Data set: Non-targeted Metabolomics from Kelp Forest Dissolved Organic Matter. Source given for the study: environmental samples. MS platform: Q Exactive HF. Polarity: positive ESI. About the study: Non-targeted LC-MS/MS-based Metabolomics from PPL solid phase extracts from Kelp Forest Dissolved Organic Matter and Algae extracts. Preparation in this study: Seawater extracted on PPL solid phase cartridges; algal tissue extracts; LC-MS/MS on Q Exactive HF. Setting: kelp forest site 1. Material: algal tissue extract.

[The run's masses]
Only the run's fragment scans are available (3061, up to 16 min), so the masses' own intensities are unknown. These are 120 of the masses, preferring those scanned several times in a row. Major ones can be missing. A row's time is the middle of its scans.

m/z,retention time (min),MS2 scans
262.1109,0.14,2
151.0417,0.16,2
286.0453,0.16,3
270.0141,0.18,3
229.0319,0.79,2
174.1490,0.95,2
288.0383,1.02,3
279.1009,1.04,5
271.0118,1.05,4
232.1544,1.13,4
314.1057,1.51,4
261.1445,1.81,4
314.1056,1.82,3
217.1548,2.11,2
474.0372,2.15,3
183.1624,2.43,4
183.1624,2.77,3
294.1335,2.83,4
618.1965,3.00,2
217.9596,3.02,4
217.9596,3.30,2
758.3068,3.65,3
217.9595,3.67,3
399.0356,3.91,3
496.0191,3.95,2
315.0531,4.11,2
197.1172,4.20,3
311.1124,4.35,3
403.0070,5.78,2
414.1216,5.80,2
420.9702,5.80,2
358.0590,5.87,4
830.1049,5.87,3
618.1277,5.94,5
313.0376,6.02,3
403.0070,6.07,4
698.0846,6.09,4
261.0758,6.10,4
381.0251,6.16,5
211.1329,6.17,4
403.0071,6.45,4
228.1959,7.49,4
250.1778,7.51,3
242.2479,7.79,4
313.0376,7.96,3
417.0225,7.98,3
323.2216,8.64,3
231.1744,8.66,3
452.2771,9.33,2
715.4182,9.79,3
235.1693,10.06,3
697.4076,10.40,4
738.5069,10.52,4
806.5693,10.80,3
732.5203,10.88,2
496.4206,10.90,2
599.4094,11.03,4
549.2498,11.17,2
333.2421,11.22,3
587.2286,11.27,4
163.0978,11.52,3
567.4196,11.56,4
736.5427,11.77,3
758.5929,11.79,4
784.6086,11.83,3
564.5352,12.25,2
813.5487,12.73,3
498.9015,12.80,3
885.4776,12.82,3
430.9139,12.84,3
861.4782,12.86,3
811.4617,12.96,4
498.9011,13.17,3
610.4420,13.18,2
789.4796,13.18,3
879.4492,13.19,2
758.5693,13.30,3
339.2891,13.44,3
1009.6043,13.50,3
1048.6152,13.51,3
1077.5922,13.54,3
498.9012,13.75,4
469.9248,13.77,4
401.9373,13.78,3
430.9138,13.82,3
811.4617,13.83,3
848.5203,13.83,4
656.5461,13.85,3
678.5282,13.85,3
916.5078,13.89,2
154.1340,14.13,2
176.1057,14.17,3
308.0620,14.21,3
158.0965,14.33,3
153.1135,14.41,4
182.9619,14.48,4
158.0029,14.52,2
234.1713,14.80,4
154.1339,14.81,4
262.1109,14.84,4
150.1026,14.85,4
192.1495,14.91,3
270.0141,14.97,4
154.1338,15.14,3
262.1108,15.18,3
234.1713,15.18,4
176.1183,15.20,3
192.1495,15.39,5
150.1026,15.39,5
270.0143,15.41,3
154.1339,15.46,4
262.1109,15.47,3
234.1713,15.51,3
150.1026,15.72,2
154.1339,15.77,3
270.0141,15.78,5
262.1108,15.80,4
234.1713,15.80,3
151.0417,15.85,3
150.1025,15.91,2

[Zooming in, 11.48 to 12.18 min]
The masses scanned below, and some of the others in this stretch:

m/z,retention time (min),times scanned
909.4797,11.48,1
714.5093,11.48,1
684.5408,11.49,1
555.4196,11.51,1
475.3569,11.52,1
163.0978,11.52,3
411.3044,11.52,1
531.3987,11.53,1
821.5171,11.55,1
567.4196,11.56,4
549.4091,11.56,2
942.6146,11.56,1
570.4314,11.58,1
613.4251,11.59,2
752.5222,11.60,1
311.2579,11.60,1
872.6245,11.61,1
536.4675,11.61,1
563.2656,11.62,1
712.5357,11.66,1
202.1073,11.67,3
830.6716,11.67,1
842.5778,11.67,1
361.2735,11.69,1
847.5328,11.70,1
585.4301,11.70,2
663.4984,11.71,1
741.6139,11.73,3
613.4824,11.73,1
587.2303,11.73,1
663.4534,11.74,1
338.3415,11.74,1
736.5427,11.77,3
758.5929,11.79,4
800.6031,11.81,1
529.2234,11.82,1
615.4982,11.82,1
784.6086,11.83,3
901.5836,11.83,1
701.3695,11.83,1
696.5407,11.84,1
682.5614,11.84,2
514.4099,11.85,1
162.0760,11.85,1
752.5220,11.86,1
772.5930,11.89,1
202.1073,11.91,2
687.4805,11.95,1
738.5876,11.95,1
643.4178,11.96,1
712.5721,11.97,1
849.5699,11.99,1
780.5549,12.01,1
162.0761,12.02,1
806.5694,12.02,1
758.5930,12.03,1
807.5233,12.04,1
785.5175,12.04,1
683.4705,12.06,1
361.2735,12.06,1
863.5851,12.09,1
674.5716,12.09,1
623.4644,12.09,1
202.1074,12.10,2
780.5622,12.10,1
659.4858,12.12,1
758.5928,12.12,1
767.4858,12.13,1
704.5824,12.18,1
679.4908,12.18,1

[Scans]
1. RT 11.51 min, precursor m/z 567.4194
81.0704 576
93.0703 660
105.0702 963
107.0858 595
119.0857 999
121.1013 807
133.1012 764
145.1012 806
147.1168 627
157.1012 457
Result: Ion formula C40H55O2+; adduct and structure open. (p = 1.00).
Assigned peaks: m/z 157.1012 C12H13+; m/z 147.1168 C11H15+; m/z 145.1012 C11H13+; m/z 133.1012 C10H13+; m/z 121.1013 C9H13+; m/z 119.0857 C9H11+; m/z 107.0858 C8H11+; m/z 105.0702 C8H9+; m/z 93.0703 C7H9+; m/z 81.0704 C6H9+

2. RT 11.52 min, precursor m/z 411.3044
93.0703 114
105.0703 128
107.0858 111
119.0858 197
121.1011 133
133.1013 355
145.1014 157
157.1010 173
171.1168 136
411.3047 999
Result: Low-mass fragments fit 145.1014 C11H13+, 133.1013 C10H13+, 121.1011 C9H13+, 119.0858 C9H11+, 107.0858 C8H11+, 105.0703 C8H9+, 93.0703 C7H9+. No confident formula. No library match.

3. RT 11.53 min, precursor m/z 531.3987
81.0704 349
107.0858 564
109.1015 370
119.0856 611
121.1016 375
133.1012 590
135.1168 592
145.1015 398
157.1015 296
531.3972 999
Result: Ranked ion formulas (unconfirmed): C40H51+ 0.75. Assuming C40H51+: fragments: 157.1015 C12H13+, 145.1015 C11H13+, 135.1168 C10H15+, 133.1012 C10H13+, 121.1016 C9H13+, 119.0856 C9H11+, 109.1015 C8H13+, 107.0858 C8H11+, 81.0704 C6H9+. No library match.

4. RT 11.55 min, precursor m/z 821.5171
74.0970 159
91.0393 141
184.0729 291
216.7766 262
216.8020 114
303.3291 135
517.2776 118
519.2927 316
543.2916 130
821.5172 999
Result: Low-mass fragments fit 91.0393 C3H7O3+, 74.0970 C4H12N+. No confident formula. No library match.

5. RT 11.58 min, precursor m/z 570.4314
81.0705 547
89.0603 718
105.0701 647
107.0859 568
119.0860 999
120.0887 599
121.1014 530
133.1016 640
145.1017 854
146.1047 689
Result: Ion formula probably C39H56NO2+. (p = 0.71).
Assigned peaks: m/z 145.1017 C11H13+; m/z 133.1016 C10H13+; m/z 121.1014 C9H13+; m/z 119.0860 C9H11+; m/z 107.0859 C8H11+; m/z 105.0701 C8H9+; m/z 81.0705 C6H9+

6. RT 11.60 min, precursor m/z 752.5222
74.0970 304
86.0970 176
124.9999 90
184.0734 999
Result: Lipid: PC 34:5 (C42H74NO8P, [M+H]+).
Assigned peaks: m/z 184.0734 C5H15NO4P+; m/z 124.9999 C2H6O4P+; m/z 86.0970 C5H12N+; m/z 74.0970 C4H12N+

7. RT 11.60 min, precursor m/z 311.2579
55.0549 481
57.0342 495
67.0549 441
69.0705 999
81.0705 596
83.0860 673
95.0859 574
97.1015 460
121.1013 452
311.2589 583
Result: Ion formula C19H35O3+; adduct and structure open. (p = 1.00).
Assigned peaks: m/z 311.2589 C19H35O3+ (precursor); m/z 121.1013 C9H13+ loss of C10H22O3; m/z 97.1015 C7H13+; m/z 95.0859 C7H11+; m/z 83.0860 C6H11+; m/z 81.0705 C6H9+; m/z 69.0705 C5H9+; m/z 67.0549 C5H7+; m/z 57.0342 C3H5O+; m/z 55.0549 C4H7+

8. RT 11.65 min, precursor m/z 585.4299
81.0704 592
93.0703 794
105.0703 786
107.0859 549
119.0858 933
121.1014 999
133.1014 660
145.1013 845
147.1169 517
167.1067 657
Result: C40H56O3, [M+H]+: Antheraxanthin or an isomer (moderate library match). CC(C=CC=C(C)C=CC1=C(C)CC(O)CC1(C)C)=CC=CC=C(C)C=CC=C(C)C=CC12OC1(C)CC(O)CC2(C)C.
Assigned peaks: m/z 147.1169 C11H15+; m/z 145.1013 C11H13+; m/z 133.1014 C10H13+; m/z 121.1014 C9H13+; m/z 119.0858 C9H11+; m/z 107.0859 C8H11+; m/z 105.0703 C8H9+; m/z 93.0703 C7H9+

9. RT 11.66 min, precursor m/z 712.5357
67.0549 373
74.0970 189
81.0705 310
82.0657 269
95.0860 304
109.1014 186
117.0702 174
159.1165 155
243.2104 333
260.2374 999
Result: A weak lead: HexCer 34:3;O3, C40H73NO9, [M+H]+. (p = 0.81).
Assigned peaks: m/z 260.2374 C18H30N+; m/z 159.1165 C12H15+; m/z 117.0702 C9H9+; m/z 109.1014 C8H13+; m/z 95.0860 C7H11+; m/z 82.0657 C5H8N+; m/z 81.0705 C6H9+; m/z 74.0970 C4H12N+; m/z 67.0549 C5H7+

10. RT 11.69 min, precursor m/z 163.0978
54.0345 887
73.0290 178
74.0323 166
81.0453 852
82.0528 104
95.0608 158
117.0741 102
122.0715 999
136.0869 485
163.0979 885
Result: Ion formula C8H11N4+; adduct and structure open. (p = 1.00).
Assigned peaks: m/z 163.0979 C8H11N4+ (precursor); m/z 136.0869 C7H10N3+ loss of HCN; m/z 122.0715 C6H8N3+ loss of C2H3N; m/z 95.0608 C5H7N2+ loss of C3H4N2; m/z 81.0453 C4H5N2+ loss of C4H6N2; m/z 54.0345 C3H4N+ loss of C5H7N3

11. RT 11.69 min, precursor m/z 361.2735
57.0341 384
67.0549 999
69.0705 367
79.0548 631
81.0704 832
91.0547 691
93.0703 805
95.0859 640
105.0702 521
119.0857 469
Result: Ion formula C23H37O3+; adduct and structure open. (p = 1.00).
Assigned peaks: m/z 119.0857 C9H11+; m/z 105.0702 C8H9+; m/z 95.0859 C7H11+; m/z 93.0703 C7H9+; m/z 91.0547 C7H7+; m/z 81.0704 C6H9+; m/z 79.0548 C6H7+; m/z 69.0705 C5H9+; m/z 67.0549 C5H7+; m/z 57.0341 C3H5O+

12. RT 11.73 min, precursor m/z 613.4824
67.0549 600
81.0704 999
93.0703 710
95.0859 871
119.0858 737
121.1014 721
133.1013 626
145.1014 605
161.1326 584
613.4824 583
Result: Likely formula C39H64O5 ([M+H]+, ion C39H65O5+). (p = 0.95).
Assigned peaks: m/z 613.4824 C39H65O5+ (precursor); m/z 161.1326 C12H17+; m/z 145.1014 C11H13+; m/z 133.1013 C10H13+; m/z 121.1014 C9H13+; m/z 119.0858 C9H11+; m/z 95.0859 C7H11+; m/z 93.0703 C7H9+; m/z 81.0704 C6H9+; m/z 67.0549 C5H7+

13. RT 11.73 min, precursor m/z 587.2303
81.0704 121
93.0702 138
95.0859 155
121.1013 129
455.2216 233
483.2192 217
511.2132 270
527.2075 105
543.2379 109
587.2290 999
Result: Ion formula probably C35H31N4O5+. This scan alone may not settle the call. (p = 0.68).
Candidates for C35H30N4O5 [M+H]+, with the chance of each: 0.27 C=CC1=C(C)c2cc3[nH]c(c(C=CC(=O)O)c3C)c3c4nc(cc5[nH]c(cc1n2)c(C)c5C=C)C(C)=C4C(=O)C3C(=O)OC; 0.73 not listed
Assigned peaks: m/z 587.2290 C35H31N4O5+ (precursor); m/z 511.2132 C33H27N4O2+ loss of C2H4O3; m/z 121.1013 C9H13+; m/z 95.0859 C7H11+; m/z 93.0702 C7H9+; m/z 81.0704 C6H9+

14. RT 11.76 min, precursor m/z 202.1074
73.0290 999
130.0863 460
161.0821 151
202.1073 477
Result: Ion formula C9H16NO4+; adduct and structure open. (p = 0.99).
Assigned peaks: m/z 202.1073 C9H16NO4+ (precursor); m/z 161.0821 C7H13O4+ loss of C2H3N; m/z 130.0863 C6H12NO2+ loss of C3H4O2; m/z 73.0290 C3H5O2+ loss of C6H11NO2

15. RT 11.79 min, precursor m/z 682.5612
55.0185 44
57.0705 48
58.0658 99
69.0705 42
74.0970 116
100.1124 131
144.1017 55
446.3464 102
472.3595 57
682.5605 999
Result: DGTS or DGTA betaine lipid; DGTS 30:1; C40H75NO7; [M+H]+. Only the total of carbons and double bonds is known.
Assigned peaks: m/z 682.5605 C40H76NO7+ (precursor); m/z 144.1017 C7H14NO2+; m/z 100.1124 C6H14N+; m/z 74.0970 C4H12N+; m/z 69.0705 C5H9+; m/z 58.0658 C3H8N+; m/z 57.0705 C4H9+; m/z 55.0185 C3H3O+

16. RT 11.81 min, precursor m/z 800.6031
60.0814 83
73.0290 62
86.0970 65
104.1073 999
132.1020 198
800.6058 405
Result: Ion formula probably C48H82NO8+.
Assigned peaks: m/z 800.6058 C48H82NO8+ (precursor); m/z 132.1020 C6H14NO2+; m/z 104.1073 C5H14NO+; m/z 86.0970 C5H12N+; m/z 73.0290 C3H5O2+; m/z 60.0814 C3H10N+

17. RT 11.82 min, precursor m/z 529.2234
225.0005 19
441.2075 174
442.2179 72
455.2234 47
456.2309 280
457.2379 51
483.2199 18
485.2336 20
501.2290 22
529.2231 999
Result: Tentatively Cc1cc(C)c(-c2c3nc(cc4nc(cc5[nH]c(c6c7[nH]c2cc7C(=O)OC6=O)CC5(C)C)C=C4)C=C3)c(C)c1 or a related isomer (C33H28N4O3, [M+H]+). (p = 0.50).
Candidates for C33H28N4O3 [M+H]+, with the chance of each: 0.30 Cc1cc(C)c(-c2c3nc(cc4nc(cc5[nH]c(c6c7[nH]c2cc7C(=O)OC6=O)CC5(C)C)C=C4)C=C3)c(C)c1; 0.03 C=CC1=C(C)C2=NC1=CC1=NC(=CC3=NC4=C(C(=O)OC(=O)C4=C3C)C3=NC(=C2)C(C)=C3C=CC)C(CC)=C1C (in silico); 0.67 not listed
Assigned peaks: m/z 529.2231 C33H29N4O3+ (precursor); m/z 501.2290 C32H29N4O2+ loss of CO; m/z 485.2336 C32H29N4O+ loss of CO2; m/z 483.2199 C32H27N4O+ loss of CH2O2; m/z 456.2309 C31H28N4+•; m/z 455.2234 C31H27N4+ loss of C2H2O3; m/z 442.2179 C32H28NO+ loss of CHN3O2; m/z 441.2075 C30H25N4+ loss of C3H4O3

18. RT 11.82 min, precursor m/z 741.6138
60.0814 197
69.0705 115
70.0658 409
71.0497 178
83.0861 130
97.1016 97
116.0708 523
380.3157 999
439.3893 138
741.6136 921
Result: Low-mass fragments fit 116.0708 C5H10NO2+, 97.1016 C7H13+, 83.0861 C6H11+, 71.0497 C4H7O+, 70.0658 C4H8N+, 69.0705 C5H9+. Possible markers: 70.0658 (proline immonium). No confident formula. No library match.

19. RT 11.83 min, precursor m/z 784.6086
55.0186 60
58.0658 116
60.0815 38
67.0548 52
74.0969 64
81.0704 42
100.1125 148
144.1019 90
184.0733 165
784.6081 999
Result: Lipid: DGTS 38:6 (C48H81NO7, [M+H]+).
Assigned peaks: m/z 784.6081 C48H82NO7+ (precursor); m/z 144.1019 C7H14NO2+; m/z 100.1125 C6H14N+; m/z 81.0704 C6H9+; m/z 74.0969 C4H12N+; m/z 67.0548 C5H7+; m/z 58.0658 C3H8N+; m/z 55.0186 C3H3O+

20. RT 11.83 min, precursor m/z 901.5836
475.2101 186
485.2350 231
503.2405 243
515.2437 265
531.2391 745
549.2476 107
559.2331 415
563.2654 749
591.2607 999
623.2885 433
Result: Likely formula C56H76N4O6 ([M+H]+, ion C56H77N4O6+). (p = 0.94).
Assigned peaks: m/z 623.2885 C36H39N4O6+; m/z 591.2607 C35H35N4O5+; m/z 563.2654 C34H35N4O4+; m/z 531.2391 C33H31N4O3+; m/z 515.2437 C32H35O6+

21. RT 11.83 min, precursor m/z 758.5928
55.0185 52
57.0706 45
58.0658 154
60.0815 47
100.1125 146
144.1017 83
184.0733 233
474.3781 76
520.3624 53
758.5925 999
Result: Level 3: DGTS 36:5 | C46H79NO7 | [M+H]+.
Assigned peaks: m/z 758.5925 C46H80NO7+ (precursor); m/z 144.1017 C7H14NO2+; m/z 100.1125 C6H14N+; m/z 58.0658 C3H8N+; m/z 57.0706 C4H9+; m/z 55.0185 C3H3O+

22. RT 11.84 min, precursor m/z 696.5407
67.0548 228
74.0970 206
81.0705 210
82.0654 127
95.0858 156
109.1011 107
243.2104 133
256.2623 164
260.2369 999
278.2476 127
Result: Ion formula C40H74NO8+; adduct and structure open.

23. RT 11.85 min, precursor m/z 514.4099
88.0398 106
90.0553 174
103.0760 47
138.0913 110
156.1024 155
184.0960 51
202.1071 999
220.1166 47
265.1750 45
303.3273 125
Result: Ion formula probably C29H56NO6+. (p = 0.75).
Assigned peaks: m/z 202.1071 C9H16NO4+; m/z 156.1024 C8H14NO2+; m/z 138.0913 C8H12NO+; m/z 103.0760 C5H11O2+; m/z 90.0553 C3H8NO2+; m/z 88.0398 C3H6NO2+

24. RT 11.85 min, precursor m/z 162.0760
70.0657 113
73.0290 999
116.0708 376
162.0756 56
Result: Ion formula C6H12NO4+; adduct and structure open. (p = 0.99).
Assigned peaks: m/z 162.0756 C6H12NO4+ (precursor); m/z 116.0708 C5H10NO2+ loss of CH2O2; m/z 73.0290 C3H5O2+ loss of C3H7NO2; m/z 70.0657 C4H8N+ loss of C2H4O4

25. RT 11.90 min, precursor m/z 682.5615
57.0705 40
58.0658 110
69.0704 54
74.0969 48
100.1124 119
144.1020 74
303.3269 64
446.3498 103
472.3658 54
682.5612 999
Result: Level 3: DGTS 30:1 | C40H75NO7 | [M+H]+.
Assigned peaks: m/z 682.5612 C40H76NO7+ (precursor); m/z 472.3658 C26H50NO6+; m/z 446.3498 C24H48NO6+; m/z 144.1020 C7H14NO2+; m/z 100.1124 C6H14N+; m/z 74.0969 C4H12N+; m/z 69.0704 C5H9+; m/z 58.0658 C3H8N+; m/z 57.0705 C4H9+

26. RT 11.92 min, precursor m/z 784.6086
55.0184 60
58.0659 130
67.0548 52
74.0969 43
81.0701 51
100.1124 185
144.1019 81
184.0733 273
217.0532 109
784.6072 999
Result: DGTS or DGTA betaine lipid; DGTS 38:6; C48H81NO7; [M+H]+.
Assigned peaks: m/z 784.6072 C48H82NO7+ (precursor); m/z 144.1019 C7H14NO2+; m/z 100.1124 C6H14N+; m/z 81.0701 C6H9+; m/z 74.0969 C4H12N+; m/z 67.0548 C5H7+; m/z 58.0659 C3H8N+; m/z 55.0184 C3H3O+

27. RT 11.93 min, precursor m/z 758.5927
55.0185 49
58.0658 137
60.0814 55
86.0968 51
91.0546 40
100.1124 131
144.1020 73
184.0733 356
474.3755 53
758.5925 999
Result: [M+H]+ of DGTS 36:5, C46H79NO7 (rule-based lipid annotation).
Assigned peaks: m/z 758.5925 C46H80NO7+ (precursor); m/z 144.1020 C7H14NO2+; m/z 100.1124 C6H14N+; m/z 91.0546 C7H7+; m/z 58.0658 C3H8N+; m/z 55.0185 C3H3O+

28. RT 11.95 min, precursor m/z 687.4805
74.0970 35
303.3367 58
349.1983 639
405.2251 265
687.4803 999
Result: Low-mass fragments fit 74.0970 C4H12N+. No confident formula. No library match.

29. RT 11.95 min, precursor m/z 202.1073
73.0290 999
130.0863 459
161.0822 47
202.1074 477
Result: Ion formula C9H16NO4+; adduct and structure open. (p = 0.99).
Assigned peaks: m/z 202.1074 C9H16NO4+ (precursor); m/z 161.0822 C7H13O4+ loss of C2H3N; m/z 130.0863 C6H12NO2+ loss of C3H4O2; m/z 73.0290 C3H5O2+ loss of C6H11NO2

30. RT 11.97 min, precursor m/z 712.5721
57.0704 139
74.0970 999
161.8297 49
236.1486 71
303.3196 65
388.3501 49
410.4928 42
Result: Low-mass fragments fit 74.0970 C4H12N+, 57.0704 C4H9+. No confident formula. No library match.

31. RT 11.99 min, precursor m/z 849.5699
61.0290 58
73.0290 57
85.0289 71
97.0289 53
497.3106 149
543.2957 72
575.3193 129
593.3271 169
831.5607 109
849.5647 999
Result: Losses from the precursor: H2O to 831.5607. Low-mass fragments fit 97.0289 C5H5O2+, 85.0289 C4H5O2+, 73.0290 C3H5O2+, 61.0290 C2H5O2+. No confident formula. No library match.

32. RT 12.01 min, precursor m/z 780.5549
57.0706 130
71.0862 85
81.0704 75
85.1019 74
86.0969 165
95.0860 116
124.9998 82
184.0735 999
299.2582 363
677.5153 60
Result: Likely formula C44H78NO8P ([M+H]+, ion C44H79NO8P+). (p = 0.83).
Assigned peaks: m/z 299.2582 C18H35O3+; m/z 184.0735 C5H15NO4P+; m/z 124.9998 C2H6O4P+; m/z 95.0860 C7H11+; m/z 86.0969 C5H12N+; m/z 85.1019 C6H13+; m/z 81.0704 C6H9+; m/z 71.0862 C5H11+; m/z 57.0706 C4H9+

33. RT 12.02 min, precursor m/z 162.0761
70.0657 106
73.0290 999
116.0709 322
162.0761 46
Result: Ion formula C6H12NO4+; adduct and structure open. (p = 0.99).
Assigned peaks: m/z 162.0761 C6H12NO4+ (precursor); m/z 116.0709 C5H10NO2+ loss of CH2O2; m/z 73.0290 C3H5O2+ loss of C3H7NO2; m/z 70.0657 C4H8N+ loss of C2H4O4

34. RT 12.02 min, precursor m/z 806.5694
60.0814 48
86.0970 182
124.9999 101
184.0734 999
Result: phosphatidylcholine; PC 38:6; C46H80NO8P; [M+H]+.
Assigned peaks: m/z 184.0734 C5H15NO4P+; m/z 124.9999 C2H6O4P+; m/z 86.0970 C5H12N+; m/z 60.0814 C3H10N+

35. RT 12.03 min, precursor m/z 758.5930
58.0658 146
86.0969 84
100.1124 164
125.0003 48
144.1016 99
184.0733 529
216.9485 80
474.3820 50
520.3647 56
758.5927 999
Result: Lipid: DGTS 36:5 (C46H79NO7, [M+H]+). Only the total of carbons and double bonds is known.
Assigned peaks: m/z 758.5927 C46H80NO7+ (precursor); m/z 520.3647 C30H50NO6+; m/z 144.1016 C7H14NO2+; m/z 100.1124 C6H14N+; m/z 58.0658 C3H8N+

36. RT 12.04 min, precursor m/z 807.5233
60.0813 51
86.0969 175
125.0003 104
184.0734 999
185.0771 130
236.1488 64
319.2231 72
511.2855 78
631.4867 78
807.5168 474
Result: Low-mass fragments fit 86.0969 C5H12N+, 60.0813 C3H10N+. No confident formula. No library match.

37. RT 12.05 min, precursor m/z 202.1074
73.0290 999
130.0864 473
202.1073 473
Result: Ion formula C9H16NO4+; adduct and structure open. (p = 0.99).
Assigned peaks: m/z 202.1073 C9H16NO4+ (precursor); m/z 130.0864 C6H12NO2+ loss of C3H4O2; m/z 73.0290 C3H5O2+ loss of C6H11NO2

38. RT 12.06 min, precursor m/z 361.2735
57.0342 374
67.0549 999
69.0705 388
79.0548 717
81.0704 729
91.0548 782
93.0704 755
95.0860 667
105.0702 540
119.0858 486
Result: Ion formula C23H37O3+; adduct and structure open. (p = 1.00).
Assigned peaks: m/z 119.0858 C9H11+; m/z 105.0702 C8H9+; m/z 95.0860 C7H11+; m/z 93.0704 C7H9+; m/z 91.0548 C7H7+; m/z 81.0704 C6H9+; m/z 79.0548 C6H7+; m/z 69.0705 C5H9+; m/z 67.0549 C5H7+; m/z 57.0342 C3H5O+

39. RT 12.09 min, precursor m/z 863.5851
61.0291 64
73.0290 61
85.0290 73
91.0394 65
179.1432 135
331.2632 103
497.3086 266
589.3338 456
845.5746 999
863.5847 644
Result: Low-mass fragments fit 91.0394 C3H7O3+, 85.0290 C4H5O2+, 73.0290 C3H5O2+. No confident formula. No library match.

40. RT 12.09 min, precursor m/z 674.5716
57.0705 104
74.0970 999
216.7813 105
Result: Low-mass fragments fit 74.0970 C4H12N+. Ranked ion formulas (unconfirmed): C42H76NO5+ 0.65. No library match.

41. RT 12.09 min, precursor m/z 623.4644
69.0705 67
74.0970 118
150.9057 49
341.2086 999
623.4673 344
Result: Low-mass fragments fit 74.0970 C4H12N+, 69.0705 C5H9+. No confident formula. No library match.

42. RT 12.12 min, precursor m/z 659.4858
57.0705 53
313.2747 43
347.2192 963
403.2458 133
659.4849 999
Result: Low-mass fragments fit 57.0705 C4H9+. No confident formula. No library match.

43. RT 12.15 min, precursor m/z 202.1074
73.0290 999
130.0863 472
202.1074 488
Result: Ion formula C9H16NO4+; adduct and structure open. (p = 0.99). Class: Carboxylic acids and derivatives.
Assigned peaks: m/z 202.1074 C9H16NO4+ (precursor); m/z 130.0863 C6H12NO2+ loss of C3H4O2; m/z 73.0290 C3H5O2+ loss of C6H11NO2

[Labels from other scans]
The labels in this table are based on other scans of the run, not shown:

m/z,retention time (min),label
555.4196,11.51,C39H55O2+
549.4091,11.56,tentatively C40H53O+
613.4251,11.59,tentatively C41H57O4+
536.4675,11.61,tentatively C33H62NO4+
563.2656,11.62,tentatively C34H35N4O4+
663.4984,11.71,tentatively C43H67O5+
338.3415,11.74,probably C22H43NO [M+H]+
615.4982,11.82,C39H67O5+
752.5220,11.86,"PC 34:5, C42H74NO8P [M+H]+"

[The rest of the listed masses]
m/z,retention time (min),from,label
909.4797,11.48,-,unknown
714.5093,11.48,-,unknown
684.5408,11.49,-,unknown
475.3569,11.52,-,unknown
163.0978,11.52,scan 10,C8H11N4+
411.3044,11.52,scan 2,unknown
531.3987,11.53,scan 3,unknown
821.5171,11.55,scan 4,unknown
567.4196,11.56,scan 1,C40H55O2+
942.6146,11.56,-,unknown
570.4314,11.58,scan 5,tentatively C39H56NO2+
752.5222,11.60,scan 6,"PC 34:5, C42H74NO8P [M+H]+"
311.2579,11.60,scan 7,C19H35O3+
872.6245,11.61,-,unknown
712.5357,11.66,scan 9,"tentatively HexCer 34:3;O3, C40H73NO9 [M+H]+"
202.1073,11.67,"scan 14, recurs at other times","C9H16NO4+ (perhaps background, or a peak's tail)"
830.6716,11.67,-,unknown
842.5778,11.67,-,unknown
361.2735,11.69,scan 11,C23H37O3+
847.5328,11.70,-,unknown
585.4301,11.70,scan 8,"tentatively Antheraxanthin or an isomer, C40H56O3 [M+H]+"
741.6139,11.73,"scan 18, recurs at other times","unknown (perhaps background, or a peak's tail)"
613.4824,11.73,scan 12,probably C39H64O5 [M+H]+
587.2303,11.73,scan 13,tentatively C35H31N4O5+
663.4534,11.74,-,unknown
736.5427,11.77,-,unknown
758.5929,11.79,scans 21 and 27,"DGTS 36:5, C46H79NO7 [M+H]+"
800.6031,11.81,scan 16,tentatively C48H82NO8+
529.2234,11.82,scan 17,"tentatively Cc1cc(C)c(-c2c3nc(cc4nc(cc5[nH]c(c6c7[nH]c2cc7C(=O)OC6=O)CC5(C)C)C=C4)C=C3)c(C)c1 or an isomer, C33H28N4O3 [M+H]+"
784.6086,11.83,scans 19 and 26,"DGTS 38:6, C48H81NO7 [M+H]+"
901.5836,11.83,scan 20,probably C56H76N4O6 [M+H]+
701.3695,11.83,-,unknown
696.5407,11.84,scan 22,probably C40H74NO8+
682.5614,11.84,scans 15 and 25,"DGTS 30:1, C40H75NO7 [M+H]+"
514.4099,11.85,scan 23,tentatively C29H56NO6+
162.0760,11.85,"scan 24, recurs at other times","C6H12NO4+ (perhaps background, or a peak's tail)"
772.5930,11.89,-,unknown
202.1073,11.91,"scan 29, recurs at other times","C9H16NO4+ (perhaps background, or a peak's tail)"
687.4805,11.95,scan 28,unknown
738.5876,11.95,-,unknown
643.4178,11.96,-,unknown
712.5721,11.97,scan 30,unknown
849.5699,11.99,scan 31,unknown
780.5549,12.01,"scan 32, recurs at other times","probably C44H78NO8P [M+H]+ (perhaps background, or a peak's tail)"
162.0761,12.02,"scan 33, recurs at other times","C6H12NO4+ (perhaps background, or a peak's tail)"
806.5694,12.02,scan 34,"PC 38:6, C46H80NO8P [M+H]+"
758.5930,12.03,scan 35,"DGTS 36:5, C46H79NO7 [M+H]+"
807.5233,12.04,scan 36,unknown
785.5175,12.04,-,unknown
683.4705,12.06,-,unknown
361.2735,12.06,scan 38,C23H37O3+
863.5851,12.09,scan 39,unknown
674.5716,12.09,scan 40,unknown
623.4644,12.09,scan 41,unknown
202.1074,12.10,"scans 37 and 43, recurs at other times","C9H16NO4+ (perhaps background, or a peak's tail)"
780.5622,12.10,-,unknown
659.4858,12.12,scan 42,unknown
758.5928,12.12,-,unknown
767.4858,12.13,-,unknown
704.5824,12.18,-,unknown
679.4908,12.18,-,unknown